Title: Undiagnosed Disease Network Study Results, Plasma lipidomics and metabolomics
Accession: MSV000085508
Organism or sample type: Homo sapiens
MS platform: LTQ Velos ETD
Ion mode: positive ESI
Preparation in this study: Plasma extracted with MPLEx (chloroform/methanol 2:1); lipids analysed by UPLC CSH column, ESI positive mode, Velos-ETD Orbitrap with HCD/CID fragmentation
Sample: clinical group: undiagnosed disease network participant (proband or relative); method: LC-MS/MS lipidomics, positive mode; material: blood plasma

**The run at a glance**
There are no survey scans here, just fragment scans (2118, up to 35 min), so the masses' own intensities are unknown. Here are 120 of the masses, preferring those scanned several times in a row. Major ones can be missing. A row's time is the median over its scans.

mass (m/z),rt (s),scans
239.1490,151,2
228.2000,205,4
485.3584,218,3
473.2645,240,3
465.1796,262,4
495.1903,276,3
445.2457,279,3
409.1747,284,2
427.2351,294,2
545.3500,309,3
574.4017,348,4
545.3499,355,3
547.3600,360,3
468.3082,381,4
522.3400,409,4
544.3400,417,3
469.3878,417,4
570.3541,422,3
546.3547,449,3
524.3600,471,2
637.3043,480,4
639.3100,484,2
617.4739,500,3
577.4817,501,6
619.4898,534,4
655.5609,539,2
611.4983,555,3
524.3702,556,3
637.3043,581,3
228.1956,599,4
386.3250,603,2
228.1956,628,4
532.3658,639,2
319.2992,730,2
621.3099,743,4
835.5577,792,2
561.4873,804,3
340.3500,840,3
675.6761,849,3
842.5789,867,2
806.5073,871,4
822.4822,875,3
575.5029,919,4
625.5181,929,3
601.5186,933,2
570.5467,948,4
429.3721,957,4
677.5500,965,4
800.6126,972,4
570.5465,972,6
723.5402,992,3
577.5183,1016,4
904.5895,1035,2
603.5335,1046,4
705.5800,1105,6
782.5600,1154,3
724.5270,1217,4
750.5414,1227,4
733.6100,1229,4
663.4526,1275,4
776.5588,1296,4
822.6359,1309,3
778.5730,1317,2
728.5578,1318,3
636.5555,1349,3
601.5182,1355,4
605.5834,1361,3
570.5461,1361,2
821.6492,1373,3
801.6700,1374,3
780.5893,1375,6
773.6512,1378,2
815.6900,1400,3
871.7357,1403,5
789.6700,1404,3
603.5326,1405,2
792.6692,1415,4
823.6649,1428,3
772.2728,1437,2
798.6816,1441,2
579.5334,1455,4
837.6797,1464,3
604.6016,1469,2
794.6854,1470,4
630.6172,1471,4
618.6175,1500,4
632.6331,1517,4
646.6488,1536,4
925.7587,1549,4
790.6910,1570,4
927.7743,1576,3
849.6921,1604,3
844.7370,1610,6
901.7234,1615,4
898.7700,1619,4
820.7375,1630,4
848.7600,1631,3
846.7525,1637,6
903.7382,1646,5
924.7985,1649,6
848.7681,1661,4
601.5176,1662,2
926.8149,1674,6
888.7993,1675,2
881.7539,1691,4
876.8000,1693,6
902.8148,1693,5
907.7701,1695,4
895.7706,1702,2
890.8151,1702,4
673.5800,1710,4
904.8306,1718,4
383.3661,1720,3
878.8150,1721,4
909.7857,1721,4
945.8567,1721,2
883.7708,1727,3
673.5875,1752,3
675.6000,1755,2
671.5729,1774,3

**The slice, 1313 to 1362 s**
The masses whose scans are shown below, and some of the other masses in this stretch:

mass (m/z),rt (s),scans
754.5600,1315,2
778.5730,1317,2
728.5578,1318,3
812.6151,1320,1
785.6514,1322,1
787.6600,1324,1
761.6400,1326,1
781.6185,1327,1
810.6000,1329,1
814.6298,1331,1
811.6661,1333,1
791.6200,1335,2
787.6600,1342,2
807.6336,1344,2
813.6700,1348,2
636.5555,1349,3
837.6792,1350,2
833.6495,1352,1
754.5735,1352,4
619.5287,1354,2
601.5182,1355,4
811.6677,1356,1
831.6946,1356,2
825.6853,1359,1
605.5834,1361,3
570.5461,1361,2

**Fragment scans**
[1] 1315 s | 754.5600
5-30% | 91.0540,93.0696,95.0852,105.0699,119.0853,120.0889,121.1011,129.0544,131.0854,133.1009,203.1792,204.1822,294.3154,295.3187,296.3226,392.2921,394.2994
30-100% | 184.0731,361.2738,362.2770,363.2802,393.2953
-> Low-mass fragments fit 133.1009 C10H13+, 131.0854 C10H11+, 129.0544 C6H9O3+, 121.1011 C9H13+, 119.0853 C9H11+, 105.0699 C8H9+, 95.0852 C7H11+, 93.0696 C7H9+, 91.0540 C7H7+. Formula: undetermined. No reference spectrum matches.

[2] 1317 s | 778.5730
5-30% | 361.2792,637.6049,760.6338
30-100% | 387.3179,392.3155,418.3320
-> Tentative composition C45H81NO7P+. This scan alone may not settle the call.
Peaks: m/z 392.3155 C24H42NO3+; m/z 418.3320 C26H44NO3+

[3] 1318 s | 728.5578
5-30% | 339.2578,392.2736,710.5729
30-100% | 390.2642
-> Likely the lipid PE 36:1 (C41H80NO8P, [M+H-H2O]+). This scan alone may not settle the call.
Peaks: m/z 390.2642 C23H36NO4+

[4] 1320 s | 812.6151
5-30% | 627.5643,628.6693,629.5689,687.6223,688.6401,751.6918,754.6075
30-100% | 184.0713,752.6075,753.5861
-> The ion is C46H87NO8P+. This scan alone may not settle the call.

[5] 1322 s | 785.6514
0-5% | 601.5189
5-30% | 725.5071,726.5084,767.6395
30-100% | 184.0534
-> Tentative composition C45H90N2O6P+.

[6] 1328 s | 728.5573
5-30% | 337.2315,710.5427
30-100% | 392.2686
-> The ion is C41H79NO7P+. Class: Glycerophospholipids. This scan alone may not settle the call.

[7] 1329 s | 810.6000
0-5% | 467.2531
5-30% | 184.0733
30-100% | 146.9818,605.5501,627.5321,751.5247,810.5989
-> Tentative composition C44H86NNaO8P+. This scan alone may not settle the call.
Peaks: m/z 146.9818 C2H5NaO4P+; m/z 467.2531 C23H41NaO6P+; m/z 605.5501 C39H73O4+; m/z 751.5247 C41H77NaO8P+ (loss of C3H9N); m/z 810.5989 C44H86NNaO8P+ (precursor)

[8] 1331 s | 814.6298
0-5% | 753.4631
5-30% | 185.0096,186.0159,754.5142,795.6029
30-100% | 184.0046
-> Tentative composition C46H89NO8P+. This scan alone may not settle the call.

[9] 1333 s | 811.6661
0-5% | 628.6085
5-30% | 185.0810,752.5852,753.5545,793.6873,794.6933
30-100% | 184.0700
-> The ion is C47H92N2O6P+. This scan alone may not settle the call.

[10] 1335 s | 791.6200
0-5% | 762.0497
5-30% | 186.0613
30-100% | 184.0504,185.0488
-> Tentative composition C47H84NO8+. The selected precursor is its M+1 isotope peak.

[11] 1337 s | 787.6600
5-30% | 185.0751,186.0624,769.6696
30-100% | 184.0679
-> Tentative composition C45H90N2O6P+. The selected precursor is its M+2 isotope peak.

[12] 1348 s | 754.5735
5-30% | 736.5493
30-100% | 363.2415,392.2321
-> The ion is C43H81NO7P+. Class: Glycerophospholipids. This scan alone may not settle the call.
Peaks: m/z 363.2415 C21H33NO4+•

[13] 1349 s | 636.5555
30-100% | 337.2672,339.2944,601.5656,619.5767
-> Tentative composition C39H74NO5+. This scan alone may not settle the call. Much of the strong signal is not assigned to this ion.

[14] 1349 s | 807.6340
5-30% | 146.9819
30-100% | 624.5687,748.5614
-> Tentatively the lipid SM 40:2;O2 (C45H89N2O6P, [M+Na]+).
Peaks: m/z 146.9819 C2H5NaO4P+; m/z 748.5614 C42H80NNaO6P+ (loss of C3H9N)

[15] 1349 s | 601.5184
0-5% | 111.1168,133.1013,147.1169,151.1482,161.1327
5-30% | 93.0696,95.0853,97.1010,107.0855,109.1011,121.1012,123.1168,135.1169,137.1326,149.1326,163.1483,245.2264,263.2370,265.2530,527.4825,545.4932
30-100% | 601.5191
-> Tentative composition C39H69O4+.
Peaks: m/z 93.0696 C7H9+; m/z 95.0853 C7H11+; m/z 97.1010 C7H13+; m/z 107.0855 C8H11+; m/z 109.1011 C8H13+; m/z 111.1168 C8H15+; m/z 121.1012 C9H13+; m/z 123.1168 C9H15+; m/z 133.1013 C10H13+; m/z 135.1169 C10H15+; m/z 137.1326 C10H17+; m/z 147.1169 C11H15+; m/z 149.1326 C11H17+; m/z 151.1482 C11H19+; m/z 161.1327 C12H17+; m/z 163.1483 C12H19+; m/z 245.2264 C18H29+; m/z 263.2370 C18H31O+; m/z 265.2530 C18H33O+; m/z 527.4825 C36H63O2+ (loss of C3H6O2); m/z 545.4932 C36H65O3+ (loss of C3H4O); m/z 601.5191 C39H69O4+ (precursor)

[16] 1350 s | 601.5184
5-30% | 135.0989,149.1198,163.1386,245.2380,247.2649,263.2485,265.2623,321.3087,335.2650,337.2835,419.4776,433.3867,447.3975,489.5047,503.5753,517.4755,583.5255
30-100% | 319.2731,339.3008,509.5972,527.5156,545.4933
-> Tentative composition C39H69O4+. This scan alone may not settle the call.

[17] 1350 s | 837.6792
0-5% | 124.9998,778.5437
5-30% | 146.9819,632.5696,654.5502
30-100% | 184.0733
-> Likely the lipid SM 44:4;O2 (C49H93N2O6P, [M+H]+).
Peaks: m/z 124.9998 C2H6O4P+; m/z 184.0733 C5H15NO4P+

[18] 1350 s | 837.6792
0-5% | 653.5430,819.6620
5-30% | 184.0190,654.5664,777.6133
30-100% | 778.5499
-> Tentative composition C49H94N2O6P+. This scan alone may not settle the call. Much of the strong signal is not assigned to this ion.

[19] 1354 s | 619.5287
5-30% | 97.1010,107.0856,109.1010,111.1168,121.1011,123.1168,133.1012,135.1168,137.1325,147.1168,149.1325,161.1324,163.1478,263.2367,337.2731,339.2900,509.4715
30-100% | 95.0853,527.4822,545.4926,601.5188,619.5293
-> Likely formula C39H70O5 ([M+H]+, ion C39H71O5+).
Peaks: m/z 95.0853 C7H11+; m/z 97.1010 C7H13+; m/z 107.0856 C8H11+; m/z 109.1010 C8H13+; m/z 111.1168 C8H15+; m/z 121.1011 C9H13+; m/z 123.1168 C9H15+; m/z 133.1012 C10H13+; m/z 135.1168 C10H15+; m/z 137.1325 C10H17+; m/z 147.1168 C11H15+; m/z 149.1325 C11H17+; m/z 161.1324 C12H17+; m/z 163.1478 C12H19+; m/z 263.2367 C18H31O+; m/z 337.2731 C21H37O3+; m/z 339.2900 C21H39O3+; m/z 509.4715 C36H61O+; m/z 527.4822 C36H63O2+ (loss of C3H8O3); m/z 545.4926 C36H65O3+ (loss of C3H6O2); m/z 601.5188 C39H69O4+ (loss of H2O); m/z 619.5293 C39H71O5+ (precursor)

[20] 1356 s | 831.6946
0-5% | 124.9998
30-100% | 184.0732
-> Likely formula C47H95N2O7P ([M+H]+, ion C47H96N2O7P+).
Peaks: m/z 124.9998 C2H6O4P+; m/z 184.0732 C5H15NO4P+

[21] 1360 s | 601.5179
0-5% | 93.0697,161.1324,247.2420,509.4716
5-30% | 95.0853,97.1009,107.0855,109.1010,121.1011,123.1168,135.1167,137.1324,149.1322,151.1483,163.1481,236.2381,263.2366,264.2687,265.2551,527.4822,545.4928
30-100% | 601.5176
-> Appears at about the same time as scan 19, and together they fit one molecule, C39H70O5, as [M+H]+ there and [M+H-H2O]+ here. The ion is then C39H69O4+.
Peaks: m/z 93.0697 C7H9+; m/z 95.0853 C7H11+; m/z 97.1009 C7H13+; m/z 107.0855 C8H11+; m/z 109.1010 C8H13+; m/z 121.1011 C9H13+; m/z 123.1168 C9H15+; m/z 135.1167 C10H15+; m/z 137.1324 C10H17+; m/z 149.1322 C11H17+; m/z 151.1483 C11H19+; m/z 161.1324 C12H17+; m/z 163.1481 C12H19+; m/z 247.2420 C18H31+; m/z 263.2366 C18H31O+; m/z 509.4716 C36H61O+ (loss of C3H8O3); m/z 527.4822 C36H63O2+ (loss of C3H6O2); m/z 545.4928 C36H65O3+ (loss of C3H4O); m/z 601.5176 C39H69O4+ (precursor)

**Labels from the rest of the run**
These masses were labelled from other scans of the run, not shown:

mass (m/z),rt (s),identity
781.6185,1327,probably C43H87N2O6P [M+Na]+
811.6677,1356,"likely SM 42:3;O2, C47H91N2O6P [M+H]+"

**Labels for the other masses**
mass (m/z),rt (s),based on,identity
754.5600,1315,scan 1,no label
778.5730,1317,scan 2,tentatively C45H81NO7P+
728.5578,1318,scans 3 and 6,"likely PE 36:1, C41H80NO8P [M+H-H2O]+"
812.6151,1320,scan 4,probably C46H87NO8P+
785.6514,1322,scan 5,tentatively C45H90N2O6P+
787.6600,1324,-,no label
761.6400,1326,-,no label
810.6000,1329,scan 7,tentatively C44H86NNaO8P+
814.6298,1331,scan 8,tentatively C46H89NO8P+
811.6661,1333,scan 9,probably C47H92N2O6P+
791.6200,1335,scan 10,perhaps an isotope peak of C47H84NO8+
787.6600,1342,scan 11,perhaps an isotope peak of C45H90N2O6P+
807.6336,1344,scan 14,"tentatively SM 40:2;O2, C45H89N2O6P [M+Na]+"
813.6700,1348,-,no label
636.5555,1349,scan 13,tentatively C39H74NO5+ (the spectrum may be mixed)
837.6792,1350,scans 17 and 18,"likely SM 44:4;O2, C49H93N2O6P [M+H]+"
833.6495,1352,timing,probably [M+Na]+ of the molecule that gives 811.6677 (likely SM 42:3;O2)
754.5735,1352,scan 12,probably C43H81NO7P+
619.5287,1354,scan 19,probably C39H70O5 [M+H]+
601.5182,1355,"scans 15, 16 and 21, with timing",probably [M+H-H2O]+ of the molecule that gives 619.5287 (C39H70O5)
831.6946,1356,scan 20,probably C47H95N2O7P [M+H]+
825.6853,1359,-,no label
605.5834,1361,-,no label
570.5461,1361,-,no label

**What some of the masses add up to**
- At 1354 s, 2 masses probably come from one molecule, C39H70O5: 619.5287 [M+H]+ and 601.5182 [M+H-H2O]+.
- At 1356 s, 2 masses probably come from one molecule, likely SM 42:3;O2 (C47H91N2O6P): 811.6677 [M+H]+ and 833.6495 [M+Na]+.